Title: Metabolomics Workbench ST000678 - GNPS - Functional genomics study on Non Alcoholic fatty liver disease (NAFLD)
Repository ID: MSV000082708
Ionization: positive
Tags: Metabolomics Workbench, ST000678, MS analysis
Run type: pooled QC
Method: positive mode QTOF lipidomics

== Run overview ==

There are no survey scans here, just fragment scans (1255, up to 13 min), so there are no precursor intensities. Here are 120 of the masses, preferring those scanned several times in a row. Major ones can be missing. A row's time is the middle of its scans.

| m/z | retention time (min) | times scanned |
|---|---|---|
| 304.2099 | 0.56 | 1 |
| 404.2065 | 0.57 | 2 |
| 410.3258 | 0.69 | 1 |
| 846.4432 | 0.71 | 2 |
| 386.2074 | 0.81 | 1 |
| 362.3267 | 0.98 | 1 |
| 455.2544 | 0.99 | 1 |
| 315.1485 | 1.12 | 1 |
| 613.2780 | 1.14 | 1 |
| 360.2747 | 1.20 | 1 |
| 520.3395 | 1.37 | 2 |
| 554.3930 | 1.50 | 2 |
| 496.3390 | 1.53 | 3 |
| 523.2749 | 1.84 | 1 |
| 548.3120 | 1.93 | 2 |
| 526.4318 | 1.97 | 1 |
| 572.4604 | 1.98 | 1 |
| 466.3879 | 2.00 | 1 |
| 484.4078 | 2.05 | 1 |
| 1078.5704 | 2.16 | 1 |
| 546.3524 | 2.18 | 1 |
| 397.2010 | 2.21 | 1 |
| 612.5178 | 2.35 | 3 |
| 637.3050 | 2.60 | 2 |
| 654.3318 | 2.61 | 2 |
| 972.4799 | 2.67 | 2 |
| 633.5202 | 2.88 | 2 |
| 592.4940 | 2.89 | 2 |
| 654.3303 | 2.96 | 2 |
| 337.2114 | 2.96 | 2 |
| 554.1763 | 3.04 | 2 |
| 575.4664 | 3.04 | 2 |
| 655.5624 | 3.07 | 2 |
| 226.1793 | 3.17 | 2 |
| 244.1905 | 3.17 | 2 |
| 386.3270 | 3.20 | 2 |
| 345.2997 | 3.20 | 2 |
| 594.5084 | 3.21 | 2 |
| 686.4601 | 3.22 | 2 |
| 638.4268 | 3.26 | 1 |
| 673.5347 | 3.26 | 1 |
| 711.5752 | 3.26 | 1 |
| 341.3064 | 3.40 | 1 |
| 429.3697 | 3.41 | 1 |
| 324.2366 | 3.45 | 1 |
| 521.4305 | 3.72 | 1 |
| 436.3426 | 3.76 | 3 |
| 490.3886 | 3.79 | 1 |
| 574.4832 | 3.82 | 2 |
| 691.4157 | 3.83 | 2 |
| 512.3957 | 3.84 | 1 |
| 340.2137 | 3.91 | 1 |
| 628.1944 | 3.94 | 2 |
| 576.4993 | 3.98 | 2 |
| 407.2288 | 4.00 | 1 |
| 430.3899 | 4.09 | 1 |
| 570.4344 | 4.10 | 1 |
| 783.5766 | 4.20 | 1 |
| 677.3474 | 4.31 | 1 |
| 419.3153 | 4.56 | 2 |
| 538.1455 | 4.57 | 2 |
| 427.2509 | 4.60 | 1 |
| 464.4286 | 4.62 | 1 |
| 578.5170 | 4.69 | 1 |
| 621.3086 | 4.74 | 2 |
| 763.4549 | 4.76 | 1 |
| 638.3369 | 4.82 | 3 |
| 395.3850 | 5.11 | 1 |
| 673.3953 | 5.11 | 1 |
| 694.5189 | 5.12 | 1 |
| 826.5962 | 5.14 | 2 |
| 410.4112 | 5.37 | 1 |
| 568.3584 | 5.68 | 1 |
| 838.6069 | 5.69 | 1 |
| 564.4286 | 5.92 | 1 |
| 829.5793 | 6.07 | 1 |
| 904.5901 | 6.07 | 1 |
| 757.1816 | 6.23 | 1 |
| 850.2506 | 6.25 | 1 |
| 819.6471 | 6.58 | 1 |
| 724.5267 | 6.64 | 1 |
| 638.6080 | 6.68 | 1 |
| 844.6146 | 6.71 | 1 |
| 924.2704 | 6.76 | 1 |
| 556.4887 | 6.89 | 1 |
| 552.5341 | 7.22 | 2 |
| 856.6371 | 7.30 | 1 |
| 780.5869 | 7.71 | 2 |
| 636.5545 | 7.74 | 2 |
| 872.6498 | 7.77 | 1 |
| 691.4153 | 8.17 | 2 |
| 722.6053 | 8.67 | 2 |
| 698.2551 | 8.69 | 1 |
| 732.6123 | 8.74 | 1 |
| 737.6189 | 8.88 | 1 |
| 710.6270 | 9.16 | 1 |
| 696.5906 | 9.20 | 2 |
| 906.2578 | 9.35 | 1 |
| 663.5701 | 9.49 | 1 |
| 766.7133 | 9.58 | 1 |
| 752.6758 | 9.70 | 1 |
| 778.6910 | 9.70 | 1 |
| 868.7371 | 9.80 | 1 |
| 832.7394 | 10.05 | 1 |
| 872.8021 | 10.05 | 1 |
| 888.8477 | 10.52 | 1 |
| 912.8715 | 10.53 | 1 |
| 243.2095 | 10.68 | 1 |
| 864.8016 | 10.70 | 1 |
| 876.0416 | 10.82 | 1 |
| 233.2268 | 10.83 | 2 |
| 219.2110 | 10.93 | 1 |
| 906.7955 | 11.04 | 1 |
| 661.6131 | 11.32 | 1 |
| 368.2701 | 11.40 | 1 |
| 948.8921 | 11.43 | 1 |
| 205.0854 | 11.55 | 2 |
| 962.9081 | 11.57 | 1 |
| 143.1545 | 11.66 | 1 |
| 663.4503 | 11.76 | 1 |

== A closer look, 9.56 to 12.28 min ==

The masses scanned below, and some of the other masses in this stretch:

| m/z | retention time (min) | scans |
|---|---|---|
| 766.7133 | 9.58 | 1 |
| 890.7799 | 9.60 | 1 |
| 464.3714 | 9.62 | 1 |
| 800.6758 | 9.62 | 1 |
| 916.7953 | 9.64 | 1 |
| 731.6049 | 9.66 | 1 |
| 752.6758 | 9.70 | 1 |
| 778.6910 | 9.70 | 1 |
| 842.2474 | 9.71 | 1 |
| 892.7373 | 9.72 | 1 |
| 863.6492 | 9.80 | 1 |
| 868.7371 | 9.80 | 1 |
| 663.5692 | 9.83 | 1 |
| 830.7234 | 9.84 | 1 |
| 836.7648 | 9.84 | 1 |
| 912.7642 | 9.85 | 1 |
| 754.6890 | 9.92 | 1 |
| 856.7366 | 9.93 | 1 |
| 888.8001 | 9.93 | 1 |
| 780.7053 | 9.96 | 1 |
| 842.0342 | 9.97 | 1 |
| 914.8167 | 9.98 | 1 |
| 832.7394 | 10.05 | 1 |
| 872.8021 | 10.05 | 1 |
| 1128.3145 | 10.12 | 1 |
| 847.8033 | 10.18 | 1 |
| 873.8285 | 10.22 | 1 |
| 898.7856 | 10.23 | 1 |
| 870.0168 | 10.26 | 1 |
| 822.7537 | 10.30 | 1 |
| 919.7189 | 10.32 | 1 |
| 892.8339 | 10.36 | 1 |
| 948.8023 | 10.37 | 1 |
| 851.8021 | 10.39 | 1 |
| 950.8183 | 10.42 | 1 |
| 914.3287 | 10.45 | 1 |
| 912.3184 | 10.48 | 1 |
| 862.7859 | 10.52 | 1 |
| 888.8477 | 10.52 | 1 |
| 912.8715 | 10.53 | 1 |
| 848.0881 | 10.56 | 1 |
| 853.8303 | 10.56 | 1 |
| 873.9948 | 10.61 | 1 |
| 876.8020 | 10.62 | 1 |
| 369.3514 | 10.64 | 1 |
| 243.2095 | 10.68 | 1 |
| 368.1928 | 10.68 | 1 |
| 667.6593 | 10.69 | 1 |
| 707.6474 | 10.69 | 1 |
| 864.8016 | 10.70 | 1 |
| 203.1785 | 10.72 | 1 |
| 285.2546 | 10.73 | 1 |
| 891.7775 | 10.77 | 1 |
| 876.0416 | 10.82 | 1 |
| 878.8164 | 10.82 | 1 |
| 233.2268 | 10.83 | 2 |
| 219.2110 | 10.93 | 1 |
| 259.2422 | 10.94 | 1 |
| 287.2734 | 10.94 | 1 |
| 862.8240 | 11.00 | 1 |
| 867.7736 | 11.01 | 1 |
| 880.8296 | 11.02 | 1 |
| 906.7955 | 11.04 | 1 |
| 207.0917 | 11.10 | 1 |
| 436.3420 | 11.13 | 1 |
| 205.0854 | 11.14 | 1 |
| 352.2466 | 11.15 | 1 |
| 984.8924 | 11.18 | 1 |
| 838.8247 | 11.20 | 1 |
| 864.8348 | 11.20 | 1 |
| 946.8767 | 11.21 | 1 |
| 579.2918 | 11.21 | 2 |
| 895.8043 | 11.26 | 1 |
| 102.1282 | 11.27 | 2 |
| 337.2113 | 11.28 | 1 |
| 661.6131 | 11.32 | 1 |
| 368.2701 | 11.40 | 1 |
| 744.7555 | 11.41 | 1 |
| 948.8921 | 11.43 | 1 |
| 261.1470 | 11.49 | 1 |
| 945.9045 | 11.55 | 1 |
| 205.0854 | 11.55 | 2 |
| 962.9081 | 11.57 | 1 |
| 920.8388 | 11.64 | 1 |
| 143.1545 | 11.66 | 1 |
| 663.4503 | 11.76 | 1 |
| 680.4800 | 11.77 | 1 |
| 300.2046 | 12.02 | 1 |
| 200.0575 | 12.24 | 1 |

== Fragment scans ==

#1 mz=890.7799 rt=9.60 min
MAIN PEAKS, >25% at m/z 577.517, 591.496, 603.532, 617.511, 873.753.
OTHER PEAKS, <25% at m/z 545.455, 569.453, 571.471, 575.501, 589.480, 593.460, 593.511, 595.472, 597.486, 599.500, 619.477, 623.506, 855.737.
Tentative composition C55H104NO7+.
Fragment ions:
- 545.455 C35H61O4+
- 575.501 C37H67O4+
- 577.517 C37H69O4+
- 589.480 C37H65O5+
- 591.496 C37H67O5+
- 593.511 C37H69O5+
- 603.532 C39H71O4+
- 617.511 C39H69O5+
- 873.753 C55H101O7+ (NH3 lost)

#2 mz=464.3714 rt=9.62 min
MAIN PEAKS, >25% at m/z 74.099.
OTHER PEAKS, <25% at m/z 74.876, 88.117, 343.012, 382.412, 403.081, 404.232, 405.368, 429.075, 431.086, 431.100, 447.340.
Tentative composition C28H50NO4+. A better scan would help confirm this.

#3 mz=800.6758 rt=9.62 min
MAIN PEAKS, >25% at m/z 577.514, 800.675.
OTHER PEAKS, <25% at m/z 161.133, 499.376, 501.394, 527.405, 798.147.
Tentative composition C48H91NNaO6+. Another ion of the same compound would help confirm this. Estimated probability 0.73.
Fragment ions:
- 161.133 C12H17+
- 501.394 C30H54NaO4+
- 527.405 C32H56NaO4+
- 577.514 C35H70NaO4+
- 800.675 precursor

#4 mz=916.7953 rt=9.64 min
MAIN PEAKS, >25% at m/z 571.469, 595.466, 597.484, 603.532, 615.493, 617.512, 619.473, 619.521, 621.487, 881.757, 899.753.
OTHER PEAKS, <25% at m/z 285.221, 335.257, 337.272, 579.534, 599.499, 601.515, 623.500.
C57H106NO7+; most likely C57H102O7 as [M+NH4]+. No structure assigned.

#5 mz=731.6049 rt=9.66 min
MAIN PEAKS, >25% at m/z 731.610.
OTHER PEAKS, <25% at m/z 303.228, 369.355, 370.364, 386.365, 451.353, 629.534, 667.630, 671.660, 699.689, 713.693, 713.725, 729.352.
Tentative composition C41H84N2O6P+. Estimated probability 0.59.
Fragment ions:
- 451.353 C24H52O5P+
- 629.534 C36H74N2O4P+
- 731.610 precursor

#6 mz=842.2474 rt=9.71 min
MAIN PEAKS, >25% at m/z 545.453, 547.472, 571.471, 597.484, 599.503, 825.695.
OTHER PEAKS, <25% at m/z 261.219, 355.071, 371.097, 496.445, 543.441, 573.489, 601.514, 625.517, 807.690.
Reads as siloxane background ion. A better scan would help confirm this. Estimated probability 0.93.

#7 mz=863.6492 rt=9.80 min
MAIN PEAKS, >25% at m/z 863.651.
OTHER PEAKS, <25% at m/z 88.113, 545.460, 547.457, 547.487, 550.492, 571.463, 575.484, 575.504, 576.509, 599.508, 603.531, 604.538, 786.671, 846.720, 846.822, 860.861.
Tentative composition C53H92KO6+.
Fragment ions:
- 571.463 C39H64K+
- 575.484 C40H63O2+
- 575.504 C37H67O4+
- 576.509 C37H68O4+•
- 603.531 C39H71O4+
- 604.538 C39H72O4+•
- 863.651 precursor

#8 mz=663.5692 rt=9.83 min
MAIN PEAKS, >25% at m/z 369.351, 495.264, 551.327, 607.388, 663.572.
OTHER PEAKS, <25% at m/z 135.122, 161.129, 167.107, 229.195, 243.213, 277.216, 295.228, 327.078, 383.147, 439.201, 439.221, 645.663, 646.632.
C45H75O3+; most likely C45H74O3 as [M+H]+. No structure assigned.

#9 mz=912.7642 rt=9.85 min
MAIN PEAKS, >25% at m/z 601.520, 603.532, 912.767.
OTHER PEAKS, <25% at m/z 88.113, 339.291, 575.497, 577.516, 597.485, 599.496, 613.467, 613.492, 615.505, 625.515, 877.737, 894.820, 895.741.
Tentative composition C57H102NO7+.
Fragment ions:
- 577.516 C37H69O4+
- 601.520 C39H69O4+
- 603.532 C39H71O4+
- 625.515 C41H69O4+
- 895.741 C57H99O7+ (NH3 lost)
- 912.767 precursor

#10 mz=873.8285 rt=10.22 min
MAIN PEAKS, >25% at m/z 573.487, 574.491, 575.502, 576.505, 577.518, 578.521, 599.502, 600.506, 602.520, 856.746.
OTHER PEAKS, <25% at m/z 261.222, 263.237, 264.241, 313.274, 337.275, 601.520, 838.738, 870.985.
Tentative composition C57H109O5+. A better scan would help confirm this. Some main peaks are unassigned, so the spectrum may be mixed.

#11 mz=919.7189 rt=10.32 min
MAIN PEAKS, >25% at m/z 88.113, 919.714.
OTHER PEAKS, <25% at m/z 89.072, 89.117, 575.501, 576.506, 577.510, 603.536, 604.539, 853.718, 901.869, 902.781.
Tentative composition C57H100KO6+. Another ion of the same compound would help confirm this.

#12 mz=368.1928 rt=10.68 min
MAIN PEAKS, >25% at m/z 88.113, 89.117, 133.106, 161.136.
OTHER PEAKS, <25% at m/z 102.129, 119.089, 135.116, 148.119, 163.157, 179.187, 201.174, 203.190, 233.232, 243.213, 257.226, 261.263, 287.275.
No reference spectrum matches. Formula: undetermined. Small ions: 135.116 C10H15+, 88.113 C5H14N+.

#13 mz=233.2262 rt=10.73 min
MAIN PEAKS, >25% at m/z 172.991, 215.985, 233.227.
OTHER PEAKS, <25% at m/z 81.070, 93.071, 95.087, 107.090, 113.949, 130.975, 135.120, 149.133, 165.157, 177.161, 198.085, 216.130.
Tentative composition C17H29+. Some main peaks are unassigned, so the spectrum may be mixed.

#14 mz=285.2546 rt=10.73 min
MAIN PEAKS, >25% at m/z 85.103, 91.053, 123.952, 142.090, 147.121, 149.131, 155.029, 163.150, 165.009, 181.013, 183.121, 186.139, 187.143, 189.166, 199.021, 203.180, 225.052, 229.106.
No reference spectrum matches. Formula: undetermined.

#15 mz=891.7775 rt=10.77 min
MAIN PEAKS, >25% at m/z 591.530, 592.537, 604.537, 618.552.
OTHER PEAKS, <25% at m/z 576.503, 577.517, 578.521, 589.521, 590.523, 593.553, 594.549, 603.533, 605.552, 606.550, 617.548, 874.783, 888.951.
Tentative composition C57H104NaO5+.
Fragment ions:
- 589.521 C38H69O4+
- 591.530 C36H72NaO4+
- 593.553 C38H73O4+
- 605.552 C39H73O4+

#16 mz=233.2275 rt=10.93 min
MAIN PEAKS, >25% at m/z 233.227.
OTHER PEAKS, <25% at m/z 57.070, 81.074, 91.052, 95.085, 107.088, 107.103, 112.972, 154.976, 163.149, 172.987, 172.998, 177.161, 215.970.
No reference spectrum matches. Formula: undetermined. Small ions: 163.149 C12H19+, 95.085 C7H11+, 57.070 C4H9+.

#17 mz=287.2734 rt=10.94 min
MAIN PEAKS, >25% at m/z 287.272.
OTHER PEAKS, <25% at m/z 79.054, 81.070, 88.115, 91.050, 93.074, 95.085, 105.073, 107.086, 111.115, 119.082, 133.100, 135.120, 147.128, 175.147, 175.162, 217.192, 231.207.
Ion formula C21H35+; adduct and structure open.

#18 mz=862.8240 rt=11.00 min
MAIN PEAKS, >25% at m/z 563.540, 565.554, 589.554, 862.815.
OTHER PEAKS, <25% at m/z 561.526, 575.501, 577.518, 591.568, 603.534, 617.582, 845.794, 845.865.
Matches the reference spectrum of TG O-52:2: C55H104O5, ion [M+NH4]+. (ether triacylglycerol).
Fragment ions:
- 561.526 C37H69O3+
- 565.554 C37H73O3+
- 577.518 C37H69O4+
- 589.554 C39H73O3+
- 591.568 C39H75O3+
- 862.815 precursor

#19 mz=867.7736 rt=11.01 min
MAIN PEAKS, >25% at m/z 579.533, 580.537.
Comes out with scan 18, and the two masses fit one molecule, C55H104O5, as [M+NH4]+ there and [M+Na]+ here. That would make the ion C55H104NaO5+.

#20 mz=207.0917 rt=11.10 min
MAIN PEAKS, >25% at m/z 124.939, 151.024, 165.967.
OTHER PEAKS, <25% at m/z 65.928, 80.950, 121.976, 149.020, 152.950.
Likely calcium adduct ion: CaC8H18NONa+. Estimated probability 0.67.

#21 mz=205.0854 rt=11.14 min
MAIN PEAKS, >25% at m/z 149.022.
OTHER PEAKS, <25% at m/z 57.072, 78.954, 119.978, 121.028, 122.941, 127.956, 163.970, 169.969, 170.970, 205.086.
[M+H-H2O]+ of C12H14O4; probably Monobutyl phthalate, CCCCOC(=O)c1ccccc1C(=O)O or a near isomer. Estimated probability 0.82.
Fragment ions:
- 121.028 C7H5O2+ (C5H8O lost)
- 149.022 C8H5O3+ (C4H8 lost)
- 205.086 precursor
Candidates for C12H14O4 [M+H-H2O]+, with the chance of each:
- Monobutyl phthalate, CCCCOC(=O)c1ccccc1C(=O)O 0.39
- not listed 0.61

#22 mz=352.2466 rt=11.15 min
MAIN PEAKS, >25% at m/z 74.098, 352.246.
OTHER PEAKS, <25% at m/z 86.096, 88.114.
Ion formula C20H34NO4+; adduct and structure open. A better scan would help confirm this.

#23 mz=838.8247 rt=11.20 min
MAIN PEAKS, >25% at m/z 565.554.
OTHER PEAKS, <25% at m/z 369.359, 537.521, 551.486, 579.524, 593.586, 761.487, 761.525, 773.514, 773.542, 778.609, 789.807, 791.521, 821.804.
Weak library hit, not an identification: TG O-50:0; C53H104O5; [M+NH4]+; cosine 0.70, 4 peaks. Formula: undetermined.

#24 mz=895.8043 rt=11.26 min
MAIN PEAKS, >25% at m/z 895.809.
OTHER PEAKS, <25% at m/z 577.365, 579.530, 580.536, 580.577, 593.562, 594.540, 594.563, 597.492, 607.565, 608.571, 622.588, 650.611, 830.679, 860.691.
Tentative composition C57H108NaO5+.
Fragment ions:
- 579.530 C35H72NaO4+
- 593.562 C40H74NaO+
- 895.809 precursor

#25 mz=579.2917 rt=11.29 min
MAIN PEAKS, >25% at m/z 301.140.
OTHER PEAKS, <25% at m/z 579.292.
Ion formula C32H44NaO8+; adduct and structure open. A better scan would help confirm this. Estimated probability 0.94.
Fragment ions:
- 301.140 C16H22NaO4+
- 579.292 precursor

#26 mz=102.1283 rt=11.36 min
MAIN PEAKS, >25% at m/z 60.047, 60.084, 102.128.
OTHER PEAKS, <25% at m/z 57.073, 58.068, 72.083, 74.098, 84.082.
Tentative composition C6H16N+.

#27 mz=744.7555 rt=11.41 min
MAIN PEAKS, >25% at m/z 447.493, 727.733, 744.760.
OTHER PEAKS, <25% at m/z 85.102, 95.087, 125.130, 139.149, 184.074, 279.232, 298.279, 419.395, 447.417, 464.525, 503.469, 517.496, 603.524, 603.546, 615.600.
C50H98NO2+; most likely C50H94O2 as [M+NH4]+. No structure assigned. Estimated probability 0.81.
Fragment ions:
- 447.493 C32H63+
- 517.496 C35H65O2+
- 727.733 C50H95O2+ (NH3 lost)
- 744.760 precursor
Candidates for C50H94O2 [M+NH4]+, with the chance of each:
- dotriacontyl (9Z,12Z,15Z)-octadeca-9,12,15-trienoate, CCC=CCC=CCC=CCCCCCCCC(=O)OCCCCCCCCCCCCCCCCCCCCCCCCCCCCCCCC 0.28
- CCC=CCC=CCC=CCCCCCCCC(=O)OCCCCCCCCCCCCCCCCCCCCCCCCCCCCC(C)CC 0.08
- CCC=CCC=CCC=CCCCCCCCC(=O)OCCCCCCCCCCCCCCCCCCCCCCCCCCCCCC(C)C 0.07
- not listed 0.57

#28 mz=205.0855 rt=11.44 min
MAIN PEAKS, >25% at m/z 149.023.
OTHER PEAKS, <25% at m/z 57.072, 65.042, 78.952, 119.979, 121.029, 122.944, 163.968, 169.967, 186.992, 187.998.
[M+H-H2O]+ of C12H14O4; probably Monobutyl phthalate, CCCCOC(=O)c1ccccc1C(=O)O or a near isomer. Estimated probability 0.83. Class: Benzene and substituted derivatives.
Fragment ions:
- 121.029 C7H5O2+ (C5H8O lost)
- 149.023 C8H5O3+ (C4H8 lost)
Candidates for C12H14O4 [M+H-H2O]+, with the chance of each:
- Monobutyl phthalate, CCCCOC(=O)c1ccccc1C(=O)O 0.39
- not listed 0.61

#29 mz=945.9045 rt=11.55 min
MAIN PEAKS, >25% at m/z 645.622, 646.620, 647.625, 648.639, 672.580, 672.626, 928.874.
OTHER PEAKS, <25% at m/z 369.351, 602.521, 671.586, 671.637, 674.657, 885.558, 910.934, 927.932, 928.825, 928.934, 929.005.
Tentative composition C61H118NO5+. The selected precursor is its M+1 isotope peak. Estimated probability 0.69.

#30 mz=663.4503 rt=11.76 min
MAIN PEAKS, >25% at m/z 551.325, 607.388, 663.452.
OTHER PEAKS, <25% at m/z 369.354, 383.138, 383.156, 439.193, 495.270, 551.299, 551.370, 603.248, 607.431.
[M+H]+ of C42H63O4P, probably Tris(2,4-di-tert-butylphenyl)phosphate, CC(C)(C)c1ccc(OP(=O)(Oc2ccc(C(C)(C)C)cc2C(C)(C)C)Oc2ccc(C(C)(C)C)cc2C(C)(C)C)c(C(C)(C)C)c1. Estimated probability 0.76. Class: Organic phosphoric acids and derivatives.
Fragment ions:
- 383.138 C22H24O4P+
- 551.325 C34H48O4P+
- 607.388 C38H56O4P+ (C4H8 lost)
- 607.431 C39H60O3P+ (C3H4O lost)
- 663.452 precursor
Candidates for C42H63O4P [M+H]+, with the chance of each:
- Tris(2,4-di-tert-butylphenyl)phosphate, CC(C)(C)c1ccc(OP(=O)(Oc2ccc(C(C)(C)C)cc2C(C)(C)C)Oc2ccc(C(C)(C)C)cc2C(C)(C)C)c(C(C)(C)C)c1 0.76
- not listed 0.24

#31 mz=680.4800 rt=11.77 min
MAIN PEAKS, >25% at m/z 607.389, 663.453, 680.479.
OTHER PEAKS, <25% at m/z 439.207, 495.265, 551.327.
Elutes with scan 30, and the two masses fit one molecule, C42H63O4P, as [M+H]+ there and [M+NH4]+ here. [M+NH4]+ of C42H63O4P; probably Tris(2,4-di-tert-butylphenyl)phosphate, CC(C)(C)c1ccc(OP(=O)(Oc2ccc(C(C)(C)C)cc2C(C)(C)C)Oc2ccc(C(C)(C)C)cc2C(C)(C)C)c(C(C)(C)C)c1 or a near isomer. Estimated probability 0.78. Class: Organic phosphoric acids and derivatives.
Fragment ions:
- 495.265 C30H40O4P+
- 551.327 C34H48O4P+
- 607.389 C38H56O4P+ (C4H11N lost)
- 663.453 C42H64O4P+ (NH3 lost)
- 680.479 precursor
Candidates for C42H63O4P [M+NH4]+, with the chance of each:
- Tris(2,4-di-tert-butylphenyl)phosphate, CC(C)(C)c1ccc(OP(=O)(Oc2ccc(C(C)(C)C)cc2C(C)(C)C)Oc2ccc(C(C)(C)C)cc2C(C)(C)C)c(C(C)(C)C)c1 0.36
- tris(3,5-ditert-butylphenyl) phosphate, CC(C)(C)c1cc(OP(=O)(Oc2cc(C(C)(C)C)cc(C(C)(C)C)c2)Oc2cc(C(C)(C)C)cc(C(C)(C)C)c2)cc(C(C)(C)C)c1 0.04
- not listed 0.60

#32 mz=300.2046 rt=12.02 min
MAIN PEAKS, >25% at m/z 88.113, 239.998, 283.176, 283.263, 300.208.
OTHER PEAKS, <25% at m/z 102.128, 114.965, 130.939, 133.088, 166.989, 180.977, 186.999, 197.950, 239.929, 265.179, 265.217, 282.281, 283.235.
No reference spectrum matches. Formula: undetermined. Small ions: 102.128 C6H16N+, 88.113 C5H14N+.

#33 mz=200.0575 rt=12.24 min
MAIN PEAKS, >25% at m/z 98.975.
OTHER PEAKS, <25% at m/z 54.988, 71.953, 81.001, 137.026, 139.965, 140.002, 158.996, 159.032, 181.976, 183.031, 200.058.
Likely calcium adduct ion: CaC7H14NO3+. Estimated probability 0.58.

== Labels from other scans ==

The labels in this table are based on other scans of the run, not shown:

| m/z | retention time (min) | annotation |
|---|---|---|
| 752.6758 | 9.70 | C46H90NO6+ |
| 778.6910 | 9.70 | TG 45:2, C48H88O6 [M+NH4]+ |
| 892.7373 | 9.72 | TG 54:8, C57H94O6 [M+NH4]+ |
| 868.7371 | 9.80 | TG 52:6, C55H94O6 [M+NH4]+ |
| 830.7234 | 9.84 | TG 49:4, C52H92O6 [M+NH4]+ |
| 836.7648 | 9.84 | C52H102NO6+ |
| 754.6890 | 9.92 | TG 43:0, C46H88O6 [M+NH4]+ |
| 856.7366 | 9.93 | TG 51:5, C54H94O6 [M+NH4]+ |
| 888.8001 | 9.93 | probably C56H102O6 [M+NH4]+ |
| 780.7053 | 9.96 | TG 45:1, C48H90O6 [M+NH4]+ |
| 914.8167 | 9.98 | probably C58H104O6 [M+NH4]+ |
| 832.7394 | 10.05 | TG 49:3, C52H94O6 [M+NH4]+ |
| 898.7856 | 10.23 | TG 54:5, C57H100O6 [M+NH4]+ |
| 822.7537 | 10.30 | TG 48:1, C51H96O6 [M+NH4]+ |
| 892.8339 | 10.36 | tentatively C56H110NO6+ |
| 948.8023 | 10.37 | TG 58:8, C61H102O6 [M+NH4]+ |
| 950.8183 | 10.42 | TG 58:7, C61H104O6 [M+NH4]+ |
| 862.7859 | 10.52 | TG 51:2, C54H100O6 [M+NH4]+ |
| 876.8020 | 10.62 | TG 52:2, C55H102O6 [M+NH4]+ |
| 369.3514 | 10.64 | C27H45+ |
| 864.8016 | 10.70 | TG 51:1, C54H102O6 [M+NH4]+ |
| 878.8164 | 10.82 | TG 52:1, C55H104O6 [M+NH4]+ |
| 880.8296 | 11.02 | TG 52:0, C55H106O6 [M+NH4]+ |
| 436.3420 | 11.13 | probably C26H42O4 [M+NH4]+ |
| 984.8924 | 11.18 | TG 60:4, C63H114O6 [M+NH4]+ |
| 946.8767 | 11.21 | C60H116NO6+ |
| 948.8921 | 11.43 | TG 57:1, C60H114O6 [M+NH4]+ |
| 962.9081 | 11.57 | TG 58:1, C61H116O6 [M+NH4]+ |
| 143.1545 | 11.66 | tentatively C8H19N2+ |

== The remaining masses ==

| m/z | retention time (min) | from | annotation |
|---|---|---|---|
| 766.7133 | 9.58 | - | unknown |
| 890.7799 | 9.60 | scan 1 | tentatively C55H104NO7+ |
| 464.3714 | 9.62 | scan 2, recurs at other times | tentatively C28H50NO4+ (perhaps background, or a peak's tail) |
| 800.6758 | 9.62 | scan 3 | tentatively C48H91NNaO6+ |
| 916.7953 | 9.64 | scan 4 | probably C57H102O7 [M+NH4]+ |
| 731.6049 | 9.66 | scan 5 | tentatively C41H84N2O6P+ |
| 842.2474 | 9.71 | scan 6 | probably a siloxane background ion |
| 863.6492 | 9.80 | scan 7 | tentatively C53H92KO6+ |
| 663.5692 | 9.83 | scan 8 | probably C45H74O3 [M+H]+ |
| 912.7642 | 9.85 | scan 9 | tentatively C57H102NO7+ |
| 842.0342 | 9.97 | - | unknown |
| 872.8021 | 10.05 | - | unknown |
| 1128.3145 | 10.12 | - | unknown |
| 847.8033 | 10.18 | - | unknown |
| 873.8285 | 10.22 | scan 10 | tentatively C57H109O5+ (the spectrum may be mixed) |
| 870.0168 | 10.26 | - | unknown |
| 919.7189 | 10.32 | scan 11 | tentatively C57H100KO6+ |
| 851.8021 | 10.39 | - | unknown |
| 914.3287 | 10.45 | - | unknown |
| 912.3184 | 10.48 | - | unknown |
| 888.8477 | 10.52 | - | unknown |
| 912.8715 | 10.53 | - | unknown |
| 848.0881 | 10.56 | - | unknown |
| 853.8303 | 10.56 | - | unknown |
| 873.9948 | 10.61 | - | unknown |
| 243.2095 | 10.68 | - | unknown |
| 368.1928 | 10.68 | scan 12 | unknown |
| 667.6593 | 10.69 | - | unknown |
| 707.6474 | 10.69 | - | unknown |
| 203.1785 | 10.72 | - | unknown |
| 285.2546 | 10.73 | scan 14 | unknown |
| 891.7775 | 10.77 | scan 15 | tentatively C57H104NaO5+ |
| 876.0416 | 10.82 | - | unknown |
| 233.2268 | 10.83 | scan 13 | tentatively C17H29+ (the spectrum may be mixed) |
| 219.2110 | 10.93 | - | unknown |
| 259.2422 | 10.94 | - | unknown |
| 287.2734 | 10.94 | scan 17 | probably C21H35+ |
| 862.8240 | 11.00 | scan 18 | putatively TG O-52:2, C55H104O5 [M+NH4]+ |
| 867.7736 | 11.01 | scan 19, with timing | probably [M+Na]+ of the molecule that gives 862.8240 (putatively TG O-52:2) |
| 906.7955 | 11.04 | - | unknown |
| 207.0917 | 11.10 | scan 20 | probably a calcium adduct ion |
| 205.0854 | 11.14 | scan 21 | likely Monobutyl phthalate or an isomer, C12H14O4 [M+H-H2O]+, usually a lab contaminant |
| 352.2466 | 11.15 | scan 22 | probably C20H34NO4+ |
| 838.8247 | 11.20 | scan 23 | unknown |
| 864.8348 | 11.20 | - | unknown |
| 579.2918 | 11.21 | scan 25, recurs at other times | probably C32H44NaO8+ (perhaps background, or a peak's tail) |
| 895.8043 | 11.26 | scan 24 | tentatively C57H108NaO5+ |
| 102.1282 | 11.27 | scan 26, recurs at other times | tentatively C6H16N+ (perhaps background, or a peak's tail) |
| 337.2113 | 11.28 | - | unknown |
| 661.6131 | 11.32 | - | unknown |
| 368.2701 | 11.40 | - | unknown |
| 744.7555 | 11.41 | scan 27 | probably C50H94O2 [M+NH4]+ |
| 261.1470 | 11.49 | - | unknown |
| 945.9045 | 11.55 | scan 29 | perhaps an isotope peak of C61H118NO5+ |
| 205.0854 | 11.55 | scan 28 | likely Monobutyl phthalate or an isomer, C12H14O4 [M+H-H2O]+, usually a lab contaminant |
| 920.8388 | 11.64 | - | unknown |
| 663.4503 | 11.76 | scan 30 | likely Tris(2,4-di-tert-butylphenyl)phosphate, C42H63O4P [M+H]+, usually a lab contaminant |
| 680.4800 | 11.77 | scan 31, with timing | probably [M+NH4]+ of the molecule that gives 663.4503 (likely Tris(2,4-di-tert-butylphenyl)phosphate), usually a lab contaminant |
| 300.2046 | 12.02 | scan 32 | unknown |
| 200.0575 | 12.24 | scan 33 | probably a calcium adduct ion |

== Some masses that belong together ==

- At 11.00 min, 2 masses probably come from one molecule, putatively TG O-52:2 (C55H104O5): 862.8240 [M+NH4]+ and 867.7736 [M+Na]+.
- At 11.76 min, 2 masses probably come from one molecule, likely Tris(2,4-di-tert-butylphenyl)phosphate (C42H63O4P), usually a lab contaminant: 663.4503 [M+H]+ and 680.4800 [M+NH4]+.